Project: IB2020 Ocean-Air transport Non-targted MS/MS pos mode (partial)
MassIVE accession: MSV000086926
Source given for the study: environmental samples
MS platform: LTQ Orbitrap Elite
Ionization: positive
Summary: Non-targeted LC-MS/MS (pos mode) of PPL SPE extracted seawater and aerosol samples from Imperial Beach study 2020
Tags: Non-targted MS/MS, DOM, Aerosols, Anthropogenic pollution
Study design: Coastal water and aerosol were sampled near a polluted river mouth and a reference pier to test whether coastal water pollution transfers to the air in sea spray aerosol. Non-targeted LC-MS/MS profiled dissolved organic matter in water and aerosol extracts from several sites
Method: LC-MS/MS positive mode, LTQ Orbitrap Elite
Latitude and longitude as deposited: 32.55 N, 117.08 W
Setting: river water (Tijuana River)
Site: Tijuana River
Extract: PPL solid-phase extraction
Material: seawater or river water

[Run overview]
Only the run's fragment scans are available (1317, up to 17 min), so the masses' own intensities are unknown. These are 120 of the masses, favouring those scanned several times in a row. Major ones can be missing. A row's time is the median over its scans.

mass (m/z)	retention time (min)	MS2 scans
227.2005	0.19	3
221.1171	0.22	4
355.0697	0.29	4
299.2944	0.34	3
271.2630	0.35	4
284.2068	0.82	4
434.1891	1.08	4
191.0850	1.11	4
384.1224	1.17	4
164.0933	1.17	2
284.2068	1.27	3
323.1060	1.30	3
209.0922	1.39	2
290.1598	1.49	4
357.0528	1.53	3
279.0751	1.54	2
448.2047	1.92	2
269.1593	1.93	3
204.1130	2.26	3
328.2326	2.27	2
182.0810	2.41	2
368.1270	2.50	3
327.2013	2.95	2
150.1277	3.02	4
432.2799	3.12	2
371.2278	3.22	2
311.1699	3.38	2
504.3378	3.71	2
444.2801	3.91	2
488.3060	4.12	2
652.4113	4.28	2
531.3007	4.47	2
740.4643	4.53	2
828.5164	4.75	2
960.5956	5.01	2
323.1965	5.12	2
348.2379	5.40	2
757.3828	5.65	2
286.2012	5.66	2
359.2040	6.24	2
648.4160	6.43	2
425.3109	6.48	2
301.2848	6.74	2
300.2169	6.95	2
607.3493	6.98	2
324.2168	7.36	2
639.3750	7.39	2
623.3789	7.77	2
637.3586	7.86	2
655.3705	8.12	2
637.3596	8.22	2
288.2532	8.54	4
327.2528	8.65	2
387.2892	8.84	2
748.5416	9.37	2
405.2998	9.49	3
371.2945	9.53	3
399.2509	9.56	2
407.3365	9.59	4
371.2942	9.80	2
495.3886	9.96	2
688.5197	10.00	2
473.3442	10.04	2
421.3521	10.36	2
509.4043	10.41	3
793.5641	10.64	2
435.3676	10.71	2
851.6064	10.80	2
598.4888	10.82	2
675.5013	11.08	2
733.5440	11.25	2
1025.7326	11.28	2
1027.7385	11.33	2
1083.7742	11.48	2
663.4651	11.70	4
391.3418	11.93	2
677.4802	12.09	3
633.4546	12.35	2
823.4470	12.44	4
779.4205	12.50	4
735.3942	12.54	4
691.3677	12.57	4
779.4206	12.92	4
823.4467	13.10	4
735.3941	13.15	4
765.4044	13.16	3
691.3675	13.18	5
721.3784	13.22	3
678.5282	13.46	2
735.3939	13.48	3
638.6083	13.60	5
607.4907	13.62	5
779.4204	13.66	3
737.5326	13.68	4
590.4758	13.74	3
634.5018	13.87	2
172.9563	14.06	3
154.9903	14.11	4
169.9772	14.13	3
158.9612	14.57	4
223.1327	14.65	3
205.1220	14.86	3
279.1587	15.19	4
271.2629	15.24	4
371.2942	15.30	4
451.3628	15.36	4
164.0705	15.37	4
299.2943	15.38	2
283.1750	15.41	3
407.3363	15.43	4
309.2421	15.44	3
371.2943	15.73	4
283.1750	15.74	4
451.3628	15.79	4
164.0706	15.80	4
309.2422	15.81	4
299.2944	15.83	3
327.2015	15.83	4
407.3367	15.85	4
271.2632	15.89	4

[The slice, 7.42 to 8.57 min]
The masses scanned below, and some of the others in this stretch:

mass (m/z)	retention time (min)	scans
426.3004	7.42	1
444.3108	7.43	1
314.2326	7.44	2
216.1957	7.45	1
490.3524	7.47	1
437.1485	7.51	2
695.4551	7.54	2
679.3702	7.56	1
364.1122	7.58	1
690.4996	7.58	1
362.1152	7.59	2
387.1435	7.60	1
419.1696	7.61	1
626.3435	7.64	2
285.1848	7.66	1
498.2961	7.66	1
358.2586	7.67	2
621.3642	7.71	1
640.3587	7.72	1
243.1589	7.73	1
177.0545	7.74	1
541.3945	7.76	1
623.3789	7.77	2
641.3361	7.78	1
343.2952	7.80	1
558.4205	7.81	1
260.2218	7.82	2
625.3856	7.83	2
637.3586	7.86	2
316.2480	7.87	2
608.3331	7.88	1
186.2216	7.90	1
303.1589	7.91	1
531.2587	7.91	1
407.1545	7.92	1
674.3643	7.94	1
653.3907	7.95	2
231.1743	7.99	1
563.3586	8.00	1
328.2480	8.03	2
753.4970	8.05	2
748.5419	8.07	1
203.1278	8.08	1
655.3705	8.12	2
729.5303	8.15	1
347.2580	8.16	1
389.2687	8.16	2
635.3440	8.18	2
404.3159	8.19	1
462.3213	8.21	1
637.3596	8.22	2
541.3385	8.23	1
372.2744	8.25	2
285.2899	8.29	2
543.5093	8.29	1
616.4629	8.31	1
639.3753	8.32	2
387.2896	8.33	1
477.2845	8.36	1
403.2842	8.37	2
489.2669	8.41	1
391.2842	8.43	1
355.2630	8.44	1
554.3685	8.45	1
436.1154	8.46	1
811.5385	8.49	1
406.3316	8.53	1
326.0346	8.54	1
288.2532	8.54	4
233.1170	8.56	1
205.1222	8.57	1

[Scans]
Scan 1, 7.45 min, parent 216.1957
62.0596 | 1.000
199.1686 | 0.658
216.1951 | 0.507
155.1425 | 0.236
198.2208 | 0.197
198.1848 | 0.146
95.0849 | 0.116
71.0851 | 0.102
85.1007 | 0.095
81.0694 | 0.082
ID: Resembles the [M+H]+ spectrum of N-lauroylethanolamine (CCCCCCCCCCCC(=O)NCCO, m/z 244.2271); the precursor differs by -C2H4. Ion C12H26NO2+, neutral C12H25NO2. Probably C2H4 fewer (chain two carbons shorter); the site is not known. Treat the relationship as a lead only.
Assigned peaks:
m/z 62.0596 C2H8NO+
m/z 71.0851 C5H11+
m/z 81.0694 C6H9+
m/z 85.1007 C6H13+
m/z 95.0849 C7H11+
m/z 155.1425 C10H19O+ (C2H7NO lost)
m/z 198.1848 C12H24NO+ (H2O lost)
m/z 199.1686 C12H23O2+ (NH3 lost)
m/z 216.1951 C12H26NO2+ precursor

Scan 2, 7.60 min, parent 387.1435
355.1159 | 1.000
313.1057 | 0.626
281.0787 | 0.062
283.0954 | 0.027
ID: Ion formula C21H23O7+; adduct and structure open. (p = 0.98).
Assigned peaks:
m/z 281.0787 C17H13O4+
m/z 313.1057 C18H17O5+ (C3H6O2 lost)
m/z 355.1159 C20H19O6+ (CH4O lost)

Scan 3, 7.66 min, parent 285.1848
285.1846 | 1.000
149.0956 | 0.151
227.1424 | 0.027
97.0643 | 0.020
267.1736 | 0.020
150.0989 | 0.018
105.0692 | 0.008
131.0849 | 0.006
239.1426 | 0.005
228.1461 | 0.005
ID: [M+H]+ of C19H24O2; best candidate, uncertain: CC12CCC3C(=CC=C4CC(=O)CCC43C)C1CCC2=O. (p = 0.61).
Structure candidates, most likely first:
CC12CCC3C(=CC=C4CC(=O)CCC43C)C1CCC2=O as [M+H]+ 0.61
6beta-hydroxyandrost-4-ene-3,17-dione, CC12CCC3C(CC(O)C4=CC(=O)CCC43C)C1CCC2=O as [M+H-H2O]+ 0.06
something else 0.33
Assigned peaks:
m/z 97.0643 C6H9O+
m/z 105.0692 C8H9+
m/z 131.0849 C10H11+
m/z 149.0956 C10H13O+
m/z 227.1424 C16H19O+ (C3H6O lost)
m/z 267.1736 C19H23O+ (H2O lost)
m/z 285.1846 C19H25O2+ precursor

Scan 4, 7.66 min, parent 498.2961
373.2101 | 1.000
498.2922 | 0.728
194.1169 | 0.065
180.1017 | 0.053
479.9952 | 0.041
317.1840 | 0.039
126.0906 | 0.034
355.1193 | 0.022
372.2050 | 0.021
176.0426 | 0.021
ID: Tentative composition C28H40N3O5+. (p = 0.57).
Assigned peaks:
m/z 180.1017 C10H14NO2+
m/z 194.1169 C11H16NO2+
m/z 373.2101 C21H29N2O4+
m/z 498.2922 C28H40N3O5+ precursor

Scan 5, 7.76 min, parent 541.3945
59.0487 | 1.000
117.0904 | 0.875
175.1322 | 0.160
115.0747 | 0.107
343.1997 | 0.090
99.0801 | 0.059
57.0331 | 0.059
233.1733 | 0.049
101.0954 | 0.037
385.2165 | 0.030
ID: Level 2: PPG (9) | C27H56O10 | [M+H]+ | CC(O)COC(C)COC(C)COC(C)COC(C)COC(C)COC(C)COC(C)COC(C)CO. Belongs to Organooxygen compounds.
Assigned peaks:
m/z 57.0331 C3H5O+
m/z 59.0487 C3H7O+
m/z 99.0801 C6H11O+
m/z 101.0954 C6H13O+
m/z 115.0747 C6H11O2+
m/z 117.0904 C6H13O2+
m/z 175.1322 C9H19O3+
m/z 233.1733 C12H25O4+

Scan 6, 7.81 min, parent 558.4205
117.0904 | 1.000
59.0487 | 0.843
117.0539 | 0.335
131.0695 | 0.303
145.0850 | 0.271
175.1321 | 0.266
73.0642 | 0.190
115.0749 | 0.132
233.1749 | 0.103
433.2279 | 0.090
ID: Comes out with scan 5, and the two masses fit one molecule, C27H56O10, as [M+H]+ there and [M+NH4]+ here. Likely PPG (9), CC(O)COC(C)COC(C)COC(C)COC(C)COC(C)COC(C)COC(C)COC(C)CO (C27H56O10, [M+NH4]+). (p = 0.88). Class: Organooxygen compounds.
Structure candidates for C27H56O10 [M+NH4]+, most likely first:
PPG (9), CC(O)COC(C)COC(C)COC(C)COC(C)COC(C)COC(C)COC(C)COC(C)CO 0.88
something else 0.12
Assigned peaks:
m/z 59.0487 C3H7O+
m/z 73.0642 C4H9O+
m/z 115.0749 C6H11O2+
m/z 117.0539 C5H9O3+
m/z 117.0904 C6H13O2+
m/z 131.0695 C6H11O3+
m/z 145.0850 C7H13O3+
m/z 175.1321 C9H19O3+

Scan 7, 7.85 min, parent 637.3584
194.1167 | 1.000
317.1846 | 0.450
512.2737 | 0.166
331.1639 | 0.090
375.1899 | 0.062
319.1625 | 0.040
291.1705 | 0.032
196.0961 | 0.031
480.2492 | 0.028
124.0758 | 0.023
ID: Ion C35H49N4O7+, likely [M+H]+ of C35H48N4O7; structure open. (p = 0.95). Class: Tetrapyrroles and derivatives.
Assigned peaks:
m/z 194.1167 C11H16NO2+
m/z 317.1846 C18H25N2O3+
m/z 331.1639 C18H23N2O4+
m/z 375.1899 C20H27N2O5+
m/z 512.2737 C28H38N3O6+

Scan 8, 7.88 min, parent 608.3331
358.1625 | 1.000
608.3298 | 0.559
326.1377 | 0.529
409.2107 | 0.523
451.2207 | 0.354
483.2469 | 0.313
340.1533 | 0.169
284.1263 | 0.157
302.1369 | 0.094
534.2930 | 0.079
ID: Candidate ion formulas, none certain: C34H46N3O7+, score 0.32. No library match.

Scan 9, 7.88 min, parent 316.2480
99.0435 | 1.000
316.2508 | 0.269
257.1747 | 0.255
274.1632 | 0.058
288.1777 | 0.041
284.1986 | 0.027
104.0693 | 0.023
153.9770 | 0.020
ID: Tentative composition C17H34NO4+. A better scan would help confirm this. (p = 0.72).
Assigned peaks:
m/z 99.0435 C5H7O2+

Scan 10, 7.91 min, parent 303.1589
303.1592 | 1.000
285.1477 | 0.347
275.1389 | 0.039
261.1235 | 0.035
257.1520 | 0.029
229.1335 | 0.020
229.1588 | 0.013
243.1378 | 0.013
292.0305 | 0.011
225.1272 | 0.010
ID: Ion C18H23O4+, likely [M+H]+ of C18H22O4; structure open. (p = 0.73).
Structure candidates for C18H22O4 [M+H]+, most likely first:
CC1(C)CCCC2(C)c3cc(O)c(C(=O)O)cc3C(=O)CC12 (in silico) 0.05
Compound3 from S.guyanensis, CC1(C)C(=O)CCC2(C)c3cc(O)c(C(=O)O)cc3CCC12 0.05
CC1=C2C=C3CCC4C(C)(C)OC(=O)C4(C)C3CC2OC1=O 0.04
CC1=CC2c3c(cc(C)c(C(=O)O)c3O)OC(C)(C)C2CC1 0.03
something else 0.83
Assigned peaks:
m/z 257.1520 C17H21O2+ (CH2O2 lost)
m/z 285.1477 C18H21O3+ (H2O lost)
m/z 303.1592 C18H23O4+ precursor

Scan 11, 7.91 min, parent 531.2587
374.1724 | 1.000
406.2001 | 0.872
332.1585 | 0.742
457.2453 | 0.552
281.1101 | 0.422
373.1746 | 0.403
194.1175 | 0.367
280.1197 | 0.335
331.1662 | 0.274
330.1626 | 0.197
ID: No formula scored well. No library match.

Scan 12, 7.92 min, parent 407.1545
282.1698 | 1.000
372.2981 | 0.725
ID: Tentative composition C17H27O11+. Another ion of the same compound would help confirm this.

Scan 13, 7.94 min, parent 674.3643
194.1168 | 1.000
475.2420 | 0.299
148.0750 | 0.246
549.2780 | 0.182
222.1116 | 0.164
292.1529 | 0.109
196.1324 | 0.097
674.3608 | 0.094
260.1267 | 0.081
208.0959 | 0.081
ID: Candidate ion formulas, none certain: C35H52N3O10+, score 0.22. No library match.

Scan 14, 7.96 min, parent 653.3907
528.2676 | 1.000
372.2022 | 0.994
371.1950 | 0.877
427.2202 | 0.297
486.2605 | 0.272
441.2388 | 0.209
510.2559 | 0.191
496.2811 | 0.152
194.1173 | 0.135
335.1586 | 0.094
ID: Tentative composition C36H53N4O7+. A better scan would help confirm this. (p = 0.78).
Assigned peaks:
m/z 194.1173 C11H16NO2+
m/z 335.1586 C17H23N2O5+
m/z 371.1950 C21H27N2O4+
m/z 372.2022 C21H28N2O4+•
m/z 427.2202 C24H31N2O5+
m/z 496.2811 C33H38NO3+
m/z 510.2559 C28H36N3O6+
m/z 528.2676 C28H38N3O7+

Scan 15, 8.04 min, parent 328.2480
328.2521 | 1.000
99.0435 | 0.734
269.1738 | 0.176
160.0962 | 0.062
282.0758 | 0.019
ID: Precursor loses C3H9N to 269.1738. Candidate ion formulas, none certain: C18H34NO4+, score 0.70. Assuming C18H34NO4+: assigned product ions: 269.1738 C15H25O4+, 160.0962 C7H14NO3+, 99.0435 C5H7O2+. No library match.

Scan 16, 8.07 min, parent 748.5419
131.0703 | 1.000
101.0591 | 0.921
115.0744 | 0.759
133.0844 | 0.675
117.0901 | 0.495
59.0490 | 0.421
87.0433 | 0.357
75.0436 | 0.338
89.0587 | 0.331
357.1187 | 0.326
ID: Ion C36H78NO14+, likely [M+NH4]+ of C36H74O14; structure open. A better scan would help confirm this. (p = 0.75).
Assigned peaks:
m/z 59.0490 C3H7O+
m/z 75.0436 C3H7O2+
m/z 87.0433 C4H7O2+
m/z 89.0587 C4H9O2+
m/z 101.0591 C5H9O2+
m/z 115.0744 C6H11O2+
m/z 117.0901 C6H13O2+
m/z 131.0703 C6H11O3+
m/z 133.0844 C6H13O3+

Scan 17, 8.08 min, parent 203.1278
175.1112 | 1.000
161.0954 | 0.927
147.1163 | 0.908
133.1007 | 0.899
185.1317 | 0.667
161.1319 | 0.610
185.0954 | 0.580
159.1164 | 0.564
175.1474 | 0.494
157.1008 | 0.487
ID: Tentative composition C10H19O4+. Possibly formed in the source.

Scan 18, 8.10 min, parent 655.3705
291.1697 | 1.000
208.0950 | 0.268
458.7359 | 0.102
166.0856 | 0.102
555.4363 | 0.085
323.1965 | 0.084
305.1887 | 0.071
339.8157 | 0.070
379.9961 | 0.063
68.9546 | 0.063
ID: Tentative composition C35H51N4O8+. (p = 0.66).
Assigned peaks:
m/z 166.0856 C9H12NO2+
m/z 208.0950 C11H14NO3+
m/z 291.1697 C16H23N2O3+
m/z 305.1887 C22H25O+

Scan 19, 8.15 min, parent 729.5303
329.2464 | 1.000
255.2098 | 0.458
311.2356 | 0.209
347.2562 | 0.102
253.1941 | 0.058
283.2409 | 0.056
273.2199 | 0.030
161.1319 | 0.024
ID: Tentative composition C44H73O8+. (p = 0.78). Class: Steroids and steroid derivatives.
Structure candidates for C22H36O4 [2M+H]+, most likely first:
Bis-nor-chenodeoxycholic-acid, CC(C(=O)O)C1CCC2C3C(O)CC4CC(O)CCC4(C)C3CCC12C 0.25
Dinordeoxycholic acid, CC(C(=O)O)C1CCC2C3CCC4CC(O)CCC4(C)C3CC(O)C12C 0.09
CC1CC2C(C(O)CC3CC(O)CCC32C)C2CCC(C(C)C(=O)O)C12 0.03
something else 0.63
Assigned peaks:
m/z 253.1941 C19H25+
m/z 255.2098 C19H27+
m/z 283.2409 C21H31+
m/z 311.2356 C22H31O+
m/z 329.2464 C22H33O2+
m/z 347.2562 C22H35O3+

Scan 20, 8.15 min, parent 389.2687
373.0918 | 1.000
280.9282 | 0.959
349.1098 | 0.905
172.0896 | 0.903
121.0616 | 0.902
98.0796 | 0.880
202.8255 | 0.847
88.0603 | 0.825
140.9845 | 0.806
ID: Ion formula C24H37O4+; adduct and structure open. A better scan would help confirm this.

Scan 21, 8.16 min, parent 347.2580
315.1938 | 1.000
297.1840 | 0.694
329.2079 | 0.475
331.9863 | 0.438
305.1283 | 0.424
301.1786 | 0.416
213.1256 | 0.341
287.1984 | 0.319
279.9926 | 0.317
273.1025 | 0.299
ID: Tentative composition C22H35O3+.

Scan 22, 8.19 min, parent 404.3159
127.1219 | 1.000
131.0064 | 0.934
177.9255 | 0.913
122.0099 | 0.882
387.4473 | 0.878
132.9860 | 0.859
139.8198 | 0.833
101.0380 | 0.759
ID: Tentative composition C25H42NO3+.

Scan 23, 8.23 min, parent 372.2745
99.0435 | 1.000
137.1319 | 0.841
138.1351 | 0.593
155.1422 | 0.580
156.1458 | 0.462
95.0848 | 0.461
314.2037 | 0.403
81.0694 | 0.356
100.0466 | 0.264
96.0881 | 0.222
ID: Ion formula C20H38NO5+; adduct and structure open. A better scan would help confirm this. (p = 0.97).
Assigned peaks:
m/z 81.0694 C6H9+
m/z 95.0848 C7H11+
m/z 99.0435 C5H7O2+
m/z 137.1319 C10H17+
m/z 155.1422 C10H19O+

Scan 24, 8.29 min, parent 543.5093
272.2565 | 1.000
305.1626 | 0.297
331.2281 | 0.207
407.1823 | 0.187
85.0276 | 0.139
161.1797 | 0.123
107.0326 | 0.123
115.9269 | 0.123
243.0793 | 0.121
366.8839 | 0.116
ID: Tentative composition C32H67N2O4+.

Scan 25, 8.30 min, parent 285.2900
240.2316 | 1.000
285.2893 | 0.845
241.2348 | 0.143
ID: Ion C17H37N2O+, likely [M+H]+ of C17H36N2O; structure open. (p = 0.80).
Structure candidates for C17H36N2O [M+H]+, most likely first:
N-[3-(Dimethylamino)propyl]dodecanamide, CCCCCCCCCCCC(=O)NCCCN(C)C 0.40
N-[2-(dimethylamino)ethyl]tridecanamide, CCCCCCCCCCCCC(=O)NCCN(C)C 0.07
N-[3-(ethylamino)propyl]dodecanamide, CCCCCCCCCCCC(=O)NCCCNCC 0.05
something else 0.48
Assigned peaks:
m/z 240.2316 C15H30NO+ (C2H7N lost)
m/z 285.2893 C17H37N2O+ precursor

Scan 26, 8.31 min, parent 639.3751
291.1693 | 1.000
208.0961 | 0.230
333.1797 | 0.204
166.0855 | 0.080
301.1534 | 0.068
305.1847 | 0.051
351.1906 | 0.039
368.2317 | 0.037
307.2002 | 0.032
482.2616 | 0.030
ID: Fragments with one fitting formula: 166.0855 C9H12NO2+. Candidate ion formulas, none certain: C35H51N4O7+, score 0.26. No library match.

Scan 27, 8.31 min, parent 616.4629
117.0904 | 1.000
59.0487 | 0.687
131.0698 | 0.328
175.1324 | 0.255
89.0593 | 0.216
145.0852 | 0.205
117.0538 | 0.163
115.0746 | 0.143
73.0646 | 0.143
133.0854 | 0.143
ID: [M+NH4]+ of C30H62O11; best candidate, uncertain: PPG (10), CC(O)COC(C)COC(C)COC(C)COC(C)COC(C)COC(C)COC(C)COC(C)COC(C)CO. (p = 0.51). Class: Organooxygen compounds.
Structure candidates for C30H62O11 [M+NH4]+, most likely first:
PPG (10), CC(O)COC(C)COC(C)COC(C)COC(C)COC(C)COC(C)COC(C)COC(C)COC(C)CO 0.51
something else 0.49
Assigned peaks:
m/z 59.0487 C3H7O+
m/z 73.0646 C4H9O+
m/z 89.0593 C4H9O2+
m/z 115.0746 C6H11O2+
m/z 117.0538 C5H9O3+
m/z 117.0904 C6H13O2+
m/z 131.0698 C6H11O3+
m/z 133.0854 C6H13O3+
m/z 145.0852 C7H13O3+
m/z 175.1324 C9H19O3+

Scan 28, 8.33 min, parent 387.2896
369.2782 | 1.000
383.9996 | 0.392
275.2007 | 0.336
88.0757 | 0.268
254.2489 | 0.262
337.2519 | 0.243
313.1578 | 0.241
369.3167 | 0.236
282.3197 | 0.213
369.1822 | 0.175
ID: Precursor loses H2O to 369.2782. Fragments with one fitting formula: 88.0757 C4H10NO+. No formula scored well. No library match.

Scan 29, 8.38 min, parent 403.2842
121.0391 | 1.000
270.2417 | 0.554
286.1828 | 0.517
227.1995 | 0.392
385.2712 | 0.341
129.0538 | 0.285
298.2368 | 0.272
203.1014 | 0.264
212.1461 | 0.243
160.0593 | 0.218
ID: Ion formula C25H39O4+; adduct and structure open. A better scan would help confirm this.

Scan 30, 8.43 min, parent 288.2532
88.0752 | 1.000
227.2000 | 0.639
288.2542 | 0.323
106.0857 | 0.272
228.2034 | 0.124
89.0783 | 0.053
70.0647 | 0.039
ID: Tentatively Lauryl diethanolamide, CCCCCCCCCCCC(=O)N(CCO)CCO or a related isomer (C16H33NO3, [M+H]+). (p = 0.61). Class: Fatty Acyls.
Assigned peaks:
m/z 88.0752 C4H10NO+
m/z 106.0857 C4H12NO2+
m/z 227.2000 C14H27O2+ (C2H7NO lost)
m/z 288.2542 C16H34NO3+ precursor

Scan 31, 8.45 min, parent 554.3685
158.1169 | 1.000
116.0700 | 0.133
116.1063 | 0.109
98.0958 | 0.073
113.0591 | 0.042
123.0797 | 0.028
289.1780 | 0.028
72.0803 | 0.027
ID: Ion formula C30H52NO8+; adduct and structure open. (p = 1.00). Class: Organooxygen compounds.
Assigned peaks:
m/z 98.0958 C6H12N+
m/z 113.0591 C6H9O2+
m/z 116.0700 C5H10NO2+
m/z 116.1063 C6H14NO+
m/z 158.1169 C8H16NO2+

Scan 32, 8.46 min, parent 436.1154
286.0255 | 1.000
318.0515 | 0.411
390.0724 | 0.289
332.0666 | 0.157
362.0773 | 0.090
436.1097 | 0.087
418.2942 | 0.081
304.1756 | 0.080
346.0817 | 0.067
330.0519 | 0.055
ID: Ion C21H23ClNO7+, likely [M+H]+ of C21H22ClNO7; structure open. (p = 0.97). Class: Benzene and substituted derivatives.
Structure candidates for C21H22ClNO7 [M+H]+, most likely first:
CCOC(=O)c1c(COCC(=O)OC)nc(C)c(C(=O)OC)c1-c1ccccc1Cl (in silico) 0.19
CCOC(=O)c1c(C)nc(COCC(=O)O)c(C(=O)OCC)c1-c1ccccc1Cl (in silico) 0.03
something else 0.78
Assigned peaks:
m/z 286.0255 C15H9ClNO3+
m/z 318.0515 C16H13ClNO4+
m/z 330.0519 C17H13ClNO4+
m/z 332.0666 C17H15ClNO4+
m/z 346.0817 C18H17ClNO4+ (C3H6O3 lost)
m/z 362.0773 C18H17ClNO5+ (C3H6O2 lost)
m/z 390.0724 C19H17ClNO6+ (C2H6O lost)
m/z 436.1097 C21H23ClNO7+ precursor

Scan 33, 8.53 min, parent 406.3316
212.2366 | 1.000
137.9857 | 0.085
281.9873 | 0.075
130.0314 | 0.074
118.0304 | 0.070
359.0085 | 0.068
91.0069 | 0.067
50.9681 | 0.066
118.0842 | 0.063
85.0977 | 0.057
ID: Ion C25H44NO3+, likely [M+H]+ of C25H43NO3; structure open. (p = 0.77).
Assigned peaks:
m/z 212.2366 C14H30N+

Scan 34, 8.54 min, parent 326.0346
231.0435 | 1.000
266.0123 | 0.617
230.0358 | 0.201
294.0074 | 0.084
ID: Ion C15H14Cl2NO3+, likely [M+H]+ of C15H13Cl2NO3; structure open. (p = 1.00). Class: Benzene and substituted derivatives.
Structure candidates for C15H13Cl2NO3 [M+H]+, most likely first:
COC(=O)Cc1ccccc1Nc1c(Cl)cc(O)cc1Cl (in silico) 0.08
methyl 2-[2-(2,6-dichloroanilino)-5-hydroxyphenyl]acetate, COC(=O)Cc1cc(O)ccc1Nc1c(Cl)cccc1Cl (in silico) 0.04
COC(=O)Cc1ccccc1Nc1c(Cl)ccc(O)c1Cl (in silico) 0.04
something else 0.84
Assigned peaks:
m/z 230.0358 C13H9ClNO+ (C2H5ClO2 lost)
m/z 231.0435 C13H10ClNO+•
m/z 266.0123 C13H10Cl2NO+ (C2H4O2 lost)
m/z 294.0074 C14H10Cl2NO2+ (CH4O lost)

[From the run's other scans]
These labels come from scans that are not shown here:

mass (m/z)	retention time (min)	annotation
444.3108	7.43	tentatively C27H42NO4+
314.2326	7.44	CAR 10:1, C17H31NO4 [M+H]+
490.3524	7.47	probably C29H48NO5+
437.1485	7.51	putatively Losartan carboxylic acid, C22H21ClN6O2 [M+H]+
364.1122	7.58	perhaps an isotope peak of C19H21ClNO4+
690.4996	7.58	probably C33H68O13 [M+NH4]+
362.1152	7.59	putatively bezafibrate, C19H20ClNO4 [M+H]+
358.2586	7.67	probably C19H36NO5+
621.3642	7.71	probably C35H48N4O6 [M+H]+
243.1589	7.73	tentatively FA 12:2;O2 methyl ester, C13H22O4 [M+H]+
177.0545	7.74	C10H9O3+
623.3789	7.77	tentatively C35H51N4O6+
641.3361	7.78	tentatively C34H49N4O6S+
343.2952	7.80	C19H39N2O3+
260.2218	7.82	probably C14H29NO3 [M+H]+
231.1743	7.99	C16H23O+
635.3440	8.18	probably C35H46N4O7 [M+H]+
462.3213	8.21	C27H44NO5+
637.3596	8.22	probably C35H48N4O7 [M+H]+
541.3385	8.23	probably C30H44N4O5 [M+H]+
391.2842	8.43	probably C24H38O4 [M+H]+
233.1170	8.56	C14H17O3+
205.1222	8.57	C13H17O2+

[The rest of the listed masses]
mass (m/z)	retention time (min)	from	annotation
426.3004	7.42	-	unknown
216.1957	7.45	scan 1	probably C12H25NO2 [M+H]+
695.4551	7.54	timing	probably [M+Na]+ of the molecule that gives 690.4996 (C33H68O13)
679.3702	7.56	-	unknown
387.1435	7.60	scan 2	C21H23O7+
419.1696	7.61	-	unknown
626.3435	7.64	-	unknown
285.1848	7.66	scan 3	tentatively CC12CCC3C(=CC=C4CC(=O)CCC43C)C1CCC2=O, C19H24O2 [M+H]+
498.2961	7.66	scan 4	tentatively C28H40N3O5+
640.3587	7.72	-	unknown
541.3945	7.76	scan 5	putatively PPG (9), C27H56O10 [M+H]+, usually a lab contaminant
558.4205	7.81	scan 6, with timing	probably [M+NH4]+ of the molecule that gives 541.3945 (putatively PPG (9)), usually a lab contaminant
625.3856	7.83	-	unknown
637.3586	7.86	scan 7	probably C35H48N4O7 [M+H]+
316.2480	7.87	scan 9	tentatively C17H34NO4+
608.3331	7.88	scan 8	unknown
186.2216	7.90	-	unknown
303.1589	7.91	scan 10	probably C18H22O4 [M+H]+
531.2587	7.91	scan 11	unknown
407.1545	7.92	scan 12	tentatively C17H27O11+
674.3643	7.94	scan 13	unknown
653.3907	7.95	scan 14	tentatively C36H53N4O7+
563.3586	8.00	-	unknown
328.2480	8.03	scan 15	unknown
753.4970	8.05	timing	probably [M+Na]+ of the molecule that gives 748.5419 (C36H74O14)
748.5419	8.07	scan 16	probably C36H74O14 [M+NH4]+
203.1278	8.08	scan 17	tentatively C10H19O4+
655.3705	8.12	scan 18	tentatively C35H51N4O8+
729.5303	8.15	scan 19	tentatively C44H73O8+
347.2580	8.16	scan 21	tentatively C22H35O3+
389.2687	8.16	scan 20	probably C24H37O4+
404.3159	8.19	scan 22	tentatively C25H42NO3+
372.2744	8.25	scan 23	probably C20H38NO5+
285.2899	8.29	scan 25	probably C17H36N2O [M+H]+
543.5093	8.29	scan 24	tentatively C32H67N2O4+
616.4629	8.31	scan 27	tentatively PPG (10), C30H62O11 [M+NH4]+, usually a lab contaminant
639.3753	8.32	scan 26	unknown
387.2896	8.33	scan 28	unknown
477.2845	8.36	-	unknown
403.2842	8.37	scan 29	probably C25H39O4+
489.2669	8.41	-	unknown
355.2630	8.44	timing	probably [M+H-2H2O]+ of the molecule that gives 391.2842 (C24H38O4)
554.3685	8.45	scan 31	C30H52NO8+
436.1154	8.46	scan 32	probably C21H22ClNO7 [M+H]+
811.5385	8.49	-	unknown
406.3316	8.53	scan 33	probably C25H43NO3 [M+H]+
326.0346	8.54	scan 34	probably C15H13Cl2NO3 [M+H]+
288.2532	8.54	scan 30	tentatively Lauryl diethanolamide or an isomer, C16H33NO3 [M+H]+, usually a lab contaminant

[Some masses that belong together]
- At 7.58 min, 2 masses probably come from one molecule, C33H68O13: 690.4996 [M+NH4]+ and 695.4551 [M+Na]+.
- At 7.76 min, 2 masses probably come from one molecule, putatively PPG (9) (C27H56O10), usually a lab contaminant: 541.3945 [M+H]+ and 558.4205 [M+NH4]+.
- At 8.07 min, 2 masses probably come from one molecule, C36H74O14: 748.5419 [M+NH4]+ and 753.4970 [M+Na]+.
- At 8.43 min, 2 masses probably come from one molecule, C24H38O4: 391.2842 [M+H]+ and 355.2630 [M+H-2H2O]+.